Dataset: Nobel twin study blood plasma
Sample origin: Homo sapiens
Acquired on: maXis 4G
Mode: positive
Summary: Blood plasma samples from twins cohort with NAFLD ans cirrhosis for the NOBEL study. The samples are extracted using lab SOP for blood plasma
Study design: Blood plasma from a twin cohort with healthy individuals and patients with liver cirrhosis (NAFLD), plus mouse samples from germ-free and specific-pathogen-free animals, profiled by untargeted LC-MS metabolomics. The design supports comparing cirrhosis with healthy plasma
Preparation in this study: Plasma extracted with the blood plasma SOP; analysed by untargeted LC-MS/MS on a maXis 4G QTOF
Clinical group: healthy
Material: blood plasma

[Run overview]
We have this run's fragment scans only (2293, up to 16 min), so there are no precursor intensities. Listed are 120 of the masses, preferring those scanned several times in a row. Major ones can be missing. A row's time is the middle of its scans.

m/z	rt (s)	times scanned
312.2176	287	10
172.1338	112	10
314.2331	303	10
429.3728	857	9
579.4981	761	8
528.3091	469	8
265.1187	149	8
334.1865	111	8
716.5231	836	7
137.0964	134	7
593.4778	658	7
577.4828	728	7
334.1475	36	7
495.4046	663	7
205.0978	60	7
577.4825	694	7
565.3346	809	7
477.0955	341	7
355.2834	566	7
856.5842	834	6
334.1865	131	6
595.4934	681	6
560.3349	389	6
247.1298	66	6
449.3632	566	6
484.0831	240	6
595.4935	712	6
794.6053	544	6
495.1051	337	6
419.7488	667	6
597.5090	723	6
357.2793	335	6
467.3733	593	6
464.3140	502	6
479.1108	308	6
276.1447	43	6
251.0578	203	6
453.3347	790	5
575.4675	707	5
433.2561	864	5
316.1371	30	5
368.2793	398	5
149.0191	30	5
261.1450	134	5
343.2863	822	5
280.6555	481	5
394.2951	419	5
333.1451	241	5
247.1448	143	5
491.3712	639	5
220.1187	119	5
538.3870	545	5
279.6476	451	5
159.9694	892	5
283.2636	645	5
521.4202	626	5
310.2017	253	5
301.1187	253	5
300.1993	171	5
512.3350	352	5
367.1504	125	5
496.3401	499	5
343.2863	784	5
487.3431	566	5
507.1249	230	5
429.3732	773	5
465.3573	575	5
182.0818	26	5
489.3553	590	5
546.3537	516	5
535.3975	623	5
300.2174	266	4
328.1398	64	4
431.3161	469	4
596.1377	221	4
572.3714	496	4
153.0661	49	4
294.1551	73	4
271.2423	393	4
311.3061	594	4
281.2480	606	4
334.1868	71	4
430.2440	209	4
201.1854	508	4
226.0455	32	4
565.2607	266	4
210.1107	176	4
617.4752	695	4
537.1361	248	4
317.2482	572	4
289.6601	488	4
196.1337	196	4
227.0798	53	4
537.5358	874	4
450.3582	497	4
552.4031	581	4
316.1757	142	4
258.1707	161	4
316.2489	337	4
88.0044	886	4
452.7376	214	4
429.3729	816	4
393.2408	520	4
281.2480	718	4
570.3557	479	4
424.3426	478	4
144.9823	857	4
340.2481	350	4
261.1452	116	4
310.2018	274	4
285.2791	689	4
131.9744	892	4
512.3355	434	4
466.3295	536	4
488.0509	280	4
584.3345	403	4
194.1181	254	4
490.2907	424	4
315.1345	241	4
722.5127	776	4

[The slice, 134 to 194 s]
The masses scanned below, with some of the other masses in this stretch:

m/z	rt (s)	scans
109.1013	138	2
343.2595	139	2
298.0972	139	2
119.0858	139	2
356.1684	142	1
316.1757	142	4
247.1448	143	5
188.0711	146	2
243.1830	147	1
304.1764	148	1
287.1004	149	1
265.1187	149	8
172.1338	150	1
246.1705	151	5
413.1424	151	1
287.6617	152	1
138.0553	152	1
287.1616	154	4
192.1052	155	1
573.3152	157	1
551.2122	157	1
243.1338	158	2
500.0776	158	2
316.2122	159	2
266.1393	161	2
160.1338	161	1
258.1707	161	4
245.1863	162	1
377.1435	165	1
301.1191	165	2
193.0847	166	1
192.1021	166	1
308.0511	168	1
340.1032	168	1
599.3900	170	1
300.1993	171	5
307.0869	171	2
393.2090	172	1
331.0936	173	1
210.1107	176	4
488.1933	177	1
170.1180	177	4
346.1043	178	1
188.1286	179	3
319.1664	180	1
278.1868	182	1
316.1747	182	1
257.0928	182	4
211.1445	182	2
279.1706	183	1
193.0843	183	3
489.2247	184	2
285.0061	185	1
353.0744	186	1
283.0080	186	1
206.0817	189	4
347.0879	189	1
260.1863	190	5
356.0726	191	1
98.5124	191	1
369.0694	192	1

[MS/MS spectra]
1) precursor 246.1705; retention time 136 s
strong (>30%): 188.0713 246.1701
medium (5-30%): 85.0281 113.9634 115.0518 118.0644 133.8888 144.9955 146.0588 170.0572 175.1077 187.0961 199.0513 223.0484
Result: Best ion formula, uncertain: C12H24NO4+.

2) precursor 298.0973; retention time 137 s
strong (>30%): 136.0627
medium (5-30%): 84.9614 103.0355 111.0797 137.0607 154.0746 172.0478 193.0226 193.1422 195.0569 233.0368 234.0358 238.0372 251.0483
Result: [M+H]+ of C11H15N5O3S; a weak lead is 5'-methylthioadenosine, CSCC1OC(n2cnc3c(N)ncnc32)C(O)C1O or something close to it.
Fragment ions: 233.0368 C9H7N5OS+•; 137.0607 C8H9O2+ (C3H7N5OS lost); 136.0627 C5H6N5+ (C6H10O3S lost)
Possible structures for C11H15N5O3S [M+H]+ (probability): 5'-methylthioadenosine, CSCC1OC(n2cnc3c(N)ncnc32)C(O)C1O: 0.11; something else: 0.89

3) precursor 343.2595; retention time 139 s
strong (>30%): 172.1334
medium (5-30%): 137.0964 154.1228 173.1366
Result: Composition C18H35N2O4+; not identified further. Class: Carboxylic acids and derivatives.
Fragment ions: 172.1334 C9H18NO2+ (C9H17NO2 lost); 154.1228 C9H16NO+ (C9H19NO3 lost); 137.0964 C9H13O+

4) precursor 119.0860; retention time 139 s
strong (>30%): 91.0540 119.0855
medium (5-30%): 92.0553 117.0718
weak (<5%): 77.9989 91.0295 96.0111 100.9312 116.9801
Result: Composition C9H11+; not identified further.
Fragment ions: 119.0855 C9H11+ precursor; 91.0540 C7H7+ (C2H4 lost)

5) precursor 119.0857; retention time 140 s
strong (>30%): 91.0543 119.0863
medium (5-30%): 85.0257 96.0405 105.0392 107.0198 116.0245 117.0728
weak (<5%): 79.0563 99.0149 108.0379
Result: Composition C9H11+; not identified further.

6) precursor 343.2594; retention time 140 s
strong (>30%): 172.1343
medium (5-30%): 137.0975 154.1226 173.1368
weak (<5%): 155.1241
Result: Best ion formula, uncertain: C18H35N2O4+. Another ion of the same compound would help confirm this.
Fragment ions: 172.1343 C9H18NO2+ (C9H17NO2 lost); 154.1226 C9H16NO+ (C9H19NO3 lost)

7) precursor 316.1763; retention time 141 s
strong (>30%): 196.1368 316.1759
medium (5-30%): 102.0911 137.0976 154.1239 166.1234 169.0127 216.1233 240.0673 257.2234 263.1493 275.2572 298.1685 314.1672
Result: Best ion formula, uncertain: C15H26NO6+.

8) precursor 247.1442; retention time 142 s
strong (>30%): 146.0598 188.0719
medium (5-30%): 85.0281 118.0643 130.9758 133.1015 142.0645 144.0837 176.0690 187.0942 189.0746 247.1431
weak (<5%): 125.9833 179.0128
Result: Composition C14H19N2O2+; not identified further.
Fragment ions: 247.1431 C14H19N2O2+ precursor; 188.0719 C11H10NO2+ (C3H9N lost); 146.0598 C9H8NO+ (C5H11NO lost); 142.0645 C10H8N+ (C4H11NO2 lost); 133.1015 C10H13+ (C4H6N2O2 lost); 85.0281 C4H5O2+ (C10H14N2 lost)

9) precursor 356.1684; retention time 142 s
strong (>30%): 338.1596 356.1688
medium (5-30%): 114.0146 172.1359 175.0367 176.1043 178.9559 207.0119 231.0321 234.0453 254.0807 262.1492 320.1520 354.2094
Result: Composition C15H27NNaO7+; not identified further. Another ion of the same compound would help confirm this.

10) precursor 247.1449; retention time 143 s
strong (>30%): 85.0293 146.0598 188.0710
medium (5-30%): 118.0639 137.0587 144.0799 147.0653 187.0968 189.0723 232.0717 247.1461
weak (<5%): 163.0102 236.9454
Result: Composition C14H19N2O2+; not identified further. A better scan would help confirm this.
Fragment ions: 247.1461 C14H19N2O2+ precursor; 188.0710 C11H10NO2+ (C3H9N lost); 146.0598 C9H8NO+ (C5H11NO lost); 85.0293 C4H5O2+ (C10H14N2 lost)

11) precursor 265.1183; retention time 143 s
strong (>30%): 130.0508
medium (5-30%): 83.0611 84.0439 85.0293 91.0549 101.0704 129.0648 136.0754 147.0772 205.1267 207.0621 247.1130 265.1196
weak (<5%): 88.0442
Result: Tentative: Phenylacetylglutamine (C13H16N2O4, [M+H]+), N=C(O)CCC(N=C(O)Cc1ccccc1)C(=O)O, or a close isomer.
Fragment ions: 265.1196 C13H17N2O4+ precursor; 147.0772 C5H11N2O3+ (C8H6O lost); 136.0754 C8H10NO+ (C5H7NO3 lost); 130.0508 C5H8NO3+ (C8H9NO lost); 101.0704 C4H9N2O+ (C9H8O3 lost); 91.0549 C7H7+ (C6H10N2O4 lost); 84.0439 C4H6NO+ (C9H11NO3 lost); 83.0611 C4H7N2+ (C9H10O4 lost)

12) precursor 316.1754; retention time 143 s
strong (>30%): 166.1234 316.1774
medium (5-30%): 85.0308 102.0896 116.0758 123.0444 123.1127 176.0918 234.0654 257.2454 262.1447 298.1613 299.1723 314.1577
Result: Composition C15H26NO6+; not identified further. A better scan would help confirm this.

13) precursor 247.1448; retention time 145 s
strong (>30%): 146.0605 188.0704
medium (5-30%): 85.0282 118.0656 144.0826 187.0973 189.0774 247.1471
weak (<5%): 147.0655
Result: Composition C14H19N2O2+; not identified further. Class: Carboxylic acids and derivatives.
Fragment ions: 247.1471 C14H19N2O2+ precursor; 188.0704 C11H10NO2+ (C3H9N lost); 146.0605 C9H8NO+ (C5H11NO lost); 118.0656 C8H8N+ (C6H11NO2 lost); 85.0282 C4H5O2+ (C10H14N2 lost)

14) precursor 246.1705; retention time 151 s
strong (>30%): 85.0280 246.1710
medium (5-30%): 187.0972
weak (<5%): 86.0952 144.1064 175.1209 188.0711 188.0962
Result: Composition C12H24NO4+; not identified further.
Fragment ions: 246.1710 C12H24NO4+ precursor; 187.0972 C9H15O4+ (C3H9N lost); 85.0280 C4H5O2+ (C8H19NO2 lost)

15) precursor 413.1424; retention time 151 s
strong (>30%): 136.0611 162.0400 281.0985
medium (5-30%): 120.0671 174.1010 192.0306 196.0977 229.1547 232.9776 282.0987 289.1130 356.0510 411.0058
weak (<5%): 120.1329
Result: Level 3: C15H20N6O8 | [M+H]+ | N6-Threonylcarbamoyladenosine or isomer | CC(O)C(NC(=O)Nc1ncnc2c1ncn2C1OC(CO)C(O)C1O)C(=O)O. (Nucleosides, nucleotides, and analogues > Purine nucleosides).
Fragment ions: 162.0400 C5H8NO5+

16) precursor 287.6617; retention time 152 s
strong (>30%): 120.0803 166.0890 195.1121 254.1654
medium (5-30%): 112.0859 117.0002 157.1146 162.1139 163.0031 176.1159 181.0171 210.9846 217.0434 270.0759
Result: Not annotated.

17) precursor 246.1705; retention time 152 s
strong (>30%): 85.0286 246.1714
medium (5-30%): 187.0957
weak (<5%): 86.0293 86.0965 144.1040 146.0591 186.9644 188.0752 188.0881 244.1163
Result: Composition C12H24NO4+; not identified further.
Fragment ions: 246.1714 C12H24NO4+ precursor; 86.0965 C5H12N+ (C7H12O4 lost); 85.0286 C4H5O2+ (C8H19NO2 lost)

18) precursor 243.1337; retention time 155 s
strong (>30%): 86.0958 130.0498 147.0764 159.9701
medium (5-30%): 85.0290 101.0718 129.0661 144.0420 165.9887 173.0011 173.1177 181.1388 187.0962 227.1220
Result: Composition C11H19N2O4+; not identified further. Class: Carboxylic acids and derivatives.
Fragment ions: 187.0962 C9H15O4+ (C2H4N2 lost); 173.1177 C9H17O3+ (C2H2N2O lost); 147.0764 C5H11N2O3+ (C6H8O lost); 130.0498 C5H8NO3+ (C6H11NO lost); 129.0661 C5H9N2O2+ (C6H10O2 lost); 101.0718 C4H9N2O+ (C7H10O3 lost); 86.0958 C5H12N+ (C6H7NO4 lost); 85.0290 C4H5O2+ (C7H14N2O2 lost)

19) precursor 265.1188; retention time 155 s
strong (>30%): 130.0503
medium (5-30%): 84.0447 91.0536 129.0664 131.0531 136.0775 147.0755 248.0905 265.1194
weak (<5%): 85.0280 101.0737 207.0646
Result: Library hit: Phenylacetylglutamine; C13H16N2O4; [M+H]+; N=C(O)CCC(N=C(O)Cc1ccccc1)C(=O)O. Compound class: Organic acids and derivatives > Carboxylic acids and derivatives.
Fragment ions: 265.1194 C13H17N2O4+ precursor; 130.0503 C5H8NO3+ (*C(CCC(=N)O)C(=O)O); 129.0664 C5H9N2O2+ (C8H8O2 lost); 91.0536 C7H7+ benzyl/tropylium; 84.0447 C4H6NO+ (C9H11NO3 lost)

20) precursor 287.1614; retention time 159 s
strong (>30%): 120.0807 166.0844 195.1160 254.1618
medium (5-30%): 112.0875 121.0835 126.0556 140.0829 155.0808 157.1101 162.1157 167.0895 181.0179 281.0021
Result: Small ions: 126.0556 C6H8NO2+, 120.0807 C8H10N+.

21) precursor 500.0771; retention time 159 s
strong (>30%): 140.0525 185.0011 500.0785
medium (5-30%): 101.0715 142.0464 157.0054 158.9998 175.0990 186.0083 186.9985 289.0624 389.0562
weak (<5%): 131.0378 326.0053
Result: Best ion formula, uncertain: C21H23ClNO9S+.
Fragment ions: 500.0785 C21H23ClNO9S+ precursor; 326.0053 C13H9ClNO7+ (C8H14O2S lost); 289.0624 C16H14ClO3+; 186.9985 C8H8ClOS+; 185.0011 C8H6ClO3+; 157.0054 C7H6ClO2+; 140.0525 C7H10NS+
Possible structures for C21H22ClNO9S [M+H]+ (probability): O=C(O)C1OC(OC(=O)C(c2c(O)cccc2Cl)N2CCc3sccc3C2)C(O)C(O)C1O (in silico): 0.11; something else: 0.89

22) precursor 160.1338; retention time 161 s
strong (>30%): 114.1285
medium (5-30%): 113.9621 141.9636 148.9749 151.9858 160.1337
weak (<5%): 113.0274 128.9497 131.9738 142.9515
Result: Composition C8H18NO2+; not identified further. Class: Carboxylic acids and derivatives.
Fragment ions: 160.1337 C8H18NO2+ precursor; 114.1285 C7H16N+ (CH2O2 lost)

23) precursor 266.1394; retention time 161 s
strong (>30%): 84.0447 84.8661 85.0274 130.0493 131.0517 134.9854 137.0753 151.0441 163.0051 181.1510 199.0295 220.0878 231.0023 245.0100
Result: Best ion formula, uncertain: C14H20NO4+. A better scan would help confirm this. Some main peaks are unassigned, so the spectrum may be mixed.

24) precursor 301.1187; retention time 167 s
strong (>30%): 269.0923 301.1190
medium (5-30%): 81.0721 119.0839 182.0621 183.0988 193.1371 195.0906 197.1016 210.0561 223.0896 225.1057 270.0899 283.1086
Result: Likely formula C16H16N2O4 ([M+H]+, ion C16H17N2O4+).

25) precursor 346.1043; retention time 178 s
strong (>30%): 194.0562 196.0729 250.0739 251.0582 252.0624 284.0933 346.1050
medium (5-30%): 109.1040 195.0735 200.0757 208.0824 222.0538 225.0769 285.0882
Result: Ranked ion formulas (unconfirmed): C16H16N3O6+, score 0.44.

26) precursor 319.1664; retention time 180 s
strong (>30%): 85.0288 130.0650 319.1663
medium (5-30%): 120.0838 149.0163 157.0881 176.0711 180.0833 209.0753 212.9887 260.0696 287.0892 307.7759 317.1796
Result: Best ion formula, uncertain: C17H23N2O4+. A better scan would help confirm this.
Fragment ions: 319.1663 C17H23N2O4+ precursor; 176.0711 C10H10NO2+ (C7H13NO2 lost); 157.0881 C11H11N+•; 130.0650 C9H8N+ (C8H15NO4 lost); 85.0288 C4H5O2+
Possible structures for C17H22N2O4 [M+H]+ (probability): C[N+](C)(C)CC(CC(=O)[O-])OC(=O)Cc1c[nH]c2ccccc12: 0.23; something else: 0.77

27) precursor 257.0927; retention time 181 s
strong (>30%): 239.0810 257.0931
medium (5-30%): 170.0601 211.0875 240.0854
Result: Likely formula C14H12N2O3 ([M+H]+, ion C14H13N2O3+).
Fragment ions: 257.0931 C14H13N2O3+ precursor; 239.0810 C14H11N2O2+ (H2O lost); 211.0875 C13H11N2O+ (CH2O2 lost); 170.0601 C11H8NO+ (C3H5NO2 lost)

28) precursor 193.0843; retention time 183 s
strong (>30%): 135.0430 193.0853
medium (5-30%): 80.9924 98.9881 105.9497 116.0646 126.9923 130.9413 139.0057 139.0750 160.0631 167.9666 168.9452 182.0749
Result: Best ion formula, uncertain: C9H14NaO3+. Another ion of the same compound would help confirm this.

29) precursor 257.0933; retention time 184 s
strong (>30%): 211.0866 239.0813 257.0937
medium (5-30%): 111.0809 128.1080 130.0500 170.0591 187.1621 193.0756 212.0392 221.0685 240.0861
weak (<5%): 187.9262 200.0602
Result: Likely formula C14H12N2O3 ([M+H]+, ion C14H13N2O3+). A better scan would help confirm this.
Fragment ions: 257.0937 C14H13N2O3+ precursor; 239.0813 C14H11N2O2+ (H2O lost); 211.0866 C13H11N2O+ (CH2O2 lost); 193.0756 C13H9N2+ (CH2O2 + H2O lost); 130.0500 C5H8NO3+ (C9H5N lost)

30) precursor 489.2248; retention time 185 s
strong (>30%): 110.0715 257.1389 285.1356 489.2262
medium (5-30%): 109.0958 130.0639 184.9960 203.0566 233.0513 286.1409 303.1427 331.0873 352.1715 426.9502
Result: Best ion formula, uncertain: C26H29N6O4+.

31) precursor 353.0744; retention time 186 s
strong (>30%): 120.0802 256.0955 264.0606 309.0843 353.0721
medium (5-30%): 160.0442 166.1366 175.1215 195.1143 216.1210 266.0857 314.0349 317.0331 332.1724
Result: Losses from the precursor: CO2 to 309.0843.

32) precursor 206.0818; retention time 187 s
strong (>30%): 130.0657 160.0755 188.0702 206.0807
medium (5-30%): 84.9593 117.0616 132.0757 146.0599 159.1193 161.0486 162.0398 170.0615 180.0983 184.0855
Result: Likely Indolelactic acid, O=C(O)C(O)Cc1c[nH]c2ccccc12 (C11H11NO3, [M+H]+). Class: Indoles and derivatives. A better scan would help confirm this.
Fragment ions: 206.0807 C11H12NO3+ precursor; 188.0702 C11H10NO2+ (H2O lost); 160.0755 C10H10NO+ (CH2O2 lost); 146.0599 C9H8NO+ (C2H4O2 lost); 130.0657 C9H8N+ indolylmethyl (quinolinium)
Possible structures for C11H11NO3 [M+H]+ (probability): Indolelactic acid, O=C(O)C(O)Cc1c[nH]c2ccccc12: 0.83; something else: 0.17

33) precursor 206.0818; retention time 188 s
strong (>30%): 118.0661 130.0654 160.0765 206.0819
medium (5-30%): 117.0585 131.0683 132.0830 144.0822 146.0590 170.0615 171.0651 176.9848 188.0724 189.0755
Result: Likely Indolelactic acid, O=C(O)C(O)Cc1c[nH]c2ccccc12 or a close isomer (C11H11NO3, [M+H]+). Class: Indoles and derivatives.
Fragment ions: 206.0819 C11H12NO3+ precursor; 160.0765 C10H10NO+ (CH2O2 lost); 130.0654 C9H8N+ (C2H4O3 lost); 118.0661 C8H8N+ (C3H4O3 lost); 117.0585 C8H7N+•
Possible structures for C11H11NO3 [M+H]+ (probability): Indolelactic acid, O=C(O)C(O)Cc1c[nH]c2ccccc12: 0.46; something else: 0.54

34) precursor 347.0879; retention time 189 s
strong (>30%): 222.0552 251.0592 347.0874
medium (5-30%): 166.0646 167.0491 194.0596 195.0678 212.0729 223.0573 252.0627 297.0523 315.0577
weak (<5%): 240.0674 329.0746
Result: [M+H]+ of C16H14N2O7; a weak lead is COC(=O)c1c(C)nc(CO)c(C(=O)O)c1-c1ccccc1[N+](=O)[O-] or something close to it. Class: Benzene and substituted derivatives.
Fragment ions: 347.0874 C16H15N2O7+ precursor; 297.0523 C15H9N2O5+; 251.0592 C15H9NO3+•; 222.0552 C14H8NO2+ (C2H7NO5 lost); 195.0678 C13H9NO+•; 194.0596 C13H8NO+ (C3H7NO6 lost); 167.0491 C12H7O+ (C4H8N2O6 lost); 166.0646 C12H8N+ (C4H7NO7 lost)
Possible structures for C16H14N2O7 [M+H]+ (probability): COC(=O)c1c(C)nc(CO)c(C(=O)O)c1-c1ccccc1[N+](=O)[O-]: 0.35; COC(=O)c1c(C)nc(CO)c(C(=O)O)c1-c1cccc([N+](=O)[O-])c1 (in silico): 0.04; something else: 0.61

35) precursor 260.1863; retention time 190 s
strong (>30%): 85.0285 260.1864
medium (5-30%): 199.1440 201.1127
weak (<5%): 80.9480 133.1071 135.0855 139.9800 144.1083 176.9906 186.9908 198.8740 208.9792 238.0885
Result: Best ion formula, uncertain: C13H26NO4+. Class: Fatty Acyls.
Fragment ions: 260.1864 C13H26NO4+ precursor; 201.1127 C10H17O4+ (C3H9N lost); 85.0285 C4H5O2+ (C9H21NO2 lost)

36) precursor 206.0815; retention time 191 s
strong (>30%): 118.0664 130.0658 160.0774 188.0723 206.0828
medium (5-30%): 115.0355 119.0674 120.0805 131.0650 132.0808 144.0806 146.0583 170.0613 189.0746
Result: Likely Indolelactic acid, O=C(O)C(O)Cc1c[nH]c2ccccc12 (C11H11NO3, [M+H]+). Class: Indoles and derivatives. A better scan would help confirm this.
Fragment ions: 206.0828 C11H12NO3+ precursor; 170.0613 C11H8NO+ (2 H2O lost); 144.0806 C10H10N+ (CH2O3 lost); 132.0808 C9H10N+ (*Cc1c[nH]c2ccccc12); 130.0658 C9H8N+ indolylmethyl (quinolinium); 120.0805 C8H10N+ (C3H2O3 lost); 118.0664 C8H8N+ (*c1c[nH]c2ccccc12)
Possible structures for C11H11NO3 [M+H]+ (probability): Indolelactic acid, O=C(O)C(O)Cc1c[nH]c2ccccc12: 0.83; something else: 0.17

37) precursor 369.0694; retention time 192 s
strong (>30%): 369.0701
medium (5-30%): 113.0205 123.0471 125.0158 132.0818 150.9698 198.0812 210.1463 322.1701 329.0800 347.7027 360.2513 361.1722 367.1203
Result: Appears at about the same time as scan 34, and together they fit one molecule, C16H14N2O7, as [M+H]+ there and [M+Na]+ here. The ion is then C16H14N2NaO7+.

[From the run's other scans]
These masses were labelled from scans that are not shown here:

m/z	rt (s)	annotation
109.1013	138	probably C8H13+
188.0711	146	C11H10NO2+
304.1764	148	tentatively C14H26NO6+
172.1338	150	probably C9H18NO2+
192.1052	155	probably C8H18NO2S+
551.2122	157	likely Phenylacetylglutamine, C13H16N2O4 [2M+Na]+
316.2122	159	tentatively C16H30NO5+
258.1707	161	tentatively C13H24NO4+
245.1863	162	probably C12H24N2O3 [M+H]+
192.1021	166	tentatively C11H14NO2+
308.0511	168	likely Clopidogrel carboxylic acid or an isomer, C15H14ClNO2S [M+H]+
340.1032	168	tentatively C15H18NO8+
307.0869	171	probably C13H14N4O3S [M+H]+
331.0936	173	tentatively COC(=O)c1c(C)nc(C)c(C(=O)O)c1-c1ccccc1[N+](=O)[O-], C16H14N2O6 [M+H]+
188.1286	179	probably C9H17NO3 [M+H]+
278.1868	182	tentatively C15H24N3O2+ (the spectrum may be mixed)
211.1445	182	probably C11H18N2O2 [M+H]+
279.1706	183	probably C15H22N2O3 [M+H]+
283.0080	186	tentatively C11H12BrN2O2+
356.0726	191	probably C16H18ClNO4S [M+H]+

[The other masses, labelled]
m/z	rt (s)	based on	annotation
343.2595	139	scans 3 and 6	C18H35N2O4+
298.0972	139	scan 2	tentatively 5'-methylthioadenosine or an isomer, C11H15N5O3S [M+H]+
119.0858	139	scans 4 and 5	C9H11+
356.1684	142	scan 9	probably C15H27NNaO7+
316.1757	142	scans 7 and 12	tentatively C15H26NO6+
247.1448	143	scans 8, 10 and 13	C14H19N2O2+
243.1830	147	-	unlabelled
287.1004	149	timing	probably [M+Na]+ of the molecule that gives 265.1187 (putatively Phenylacetylglutamine)
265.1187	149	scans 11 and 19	putatively Phenylacetylglutamine, C13H16N2O4 [M+H]+
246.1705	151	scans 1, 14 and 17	tentatively C12H24NO4+
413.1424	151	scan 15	tentatively N6-Threonylcarbamoyladenosine or an isomer, C15H20N6O8 [M+H]+
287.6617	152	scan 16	unlabelled
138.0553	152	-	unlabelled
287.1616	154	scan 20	unlabelled
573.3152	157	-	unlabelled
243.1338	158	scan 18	C11H19N2O4+
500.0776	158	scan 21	tentatively C21H23ClNO9S+
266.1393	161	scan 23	tentatively C14H20NO4+ (the spectrum may be mixed)
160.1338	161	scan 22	C8H18NO2+
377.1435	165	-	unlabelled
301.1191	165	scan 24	probably C16H16N2O4 [M+H]+
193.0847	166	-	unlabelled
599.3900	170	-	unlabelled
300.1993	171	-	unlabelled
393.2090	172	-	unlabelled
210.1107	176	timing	probably [M+Na]+ of the molecule that gives 188.1286 (C9H17NO3)
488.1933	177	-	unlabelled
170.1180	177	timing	probably [M+H-H2O]+ of the molecule that gives 188.1286 (C9H17NO3)
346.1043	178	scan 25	unlabelled
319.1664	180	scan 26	tentatively C17H23N2O4+
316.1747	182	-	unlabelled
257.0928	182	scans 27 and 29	probably C14H12N2O3 [M+H]+
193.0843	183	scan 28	tentatively C9H14NaO3+
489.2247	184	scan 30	tentatively C26H29N6O4+
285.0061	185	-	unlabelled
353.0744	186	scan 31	unlabelled
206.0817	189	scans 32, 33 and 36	likely Indolelactic acid, C11H11NO3 [M+H]+
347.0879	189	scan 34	tentatively COC(=O)c1c(C)nc(CO)c(C(=O)O)c1-c1ccccc1[N+](=O)[O-] or an isomer, C16H14N2O7 [M+H]+
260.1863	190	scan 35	tentatively C13H26NO4+
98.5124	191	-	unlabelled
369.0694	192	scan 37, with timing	probably [M+Na]+ of the molecule that gives 347.0879 (C16H14N2O7)

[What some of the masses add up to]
- At 149 s, 2 masses probably come from one molecule, putatively Phenylacetylglutamine (C13H16N2O4): 265.1187 [M+H]+ and 287.1004 [M+Na]+.
- At 179 s, 3 masses probably come from one molecule, C9H17NO3: 188.1286 [M+H]+, 210.1107 [M+Na]+ and 170.1180 [M+H-H2O]+.
- At 189 s, 2 masses probably come from one molecule, tentatively COC(=O)c1c(C)nc(CO)c(C(=O)O)c1-c1ccccc1[N+](=O)[O-] or an isomer (C16H14N2O7): 347.0879 [M+H]+ and 369.0694 [M+Na]+.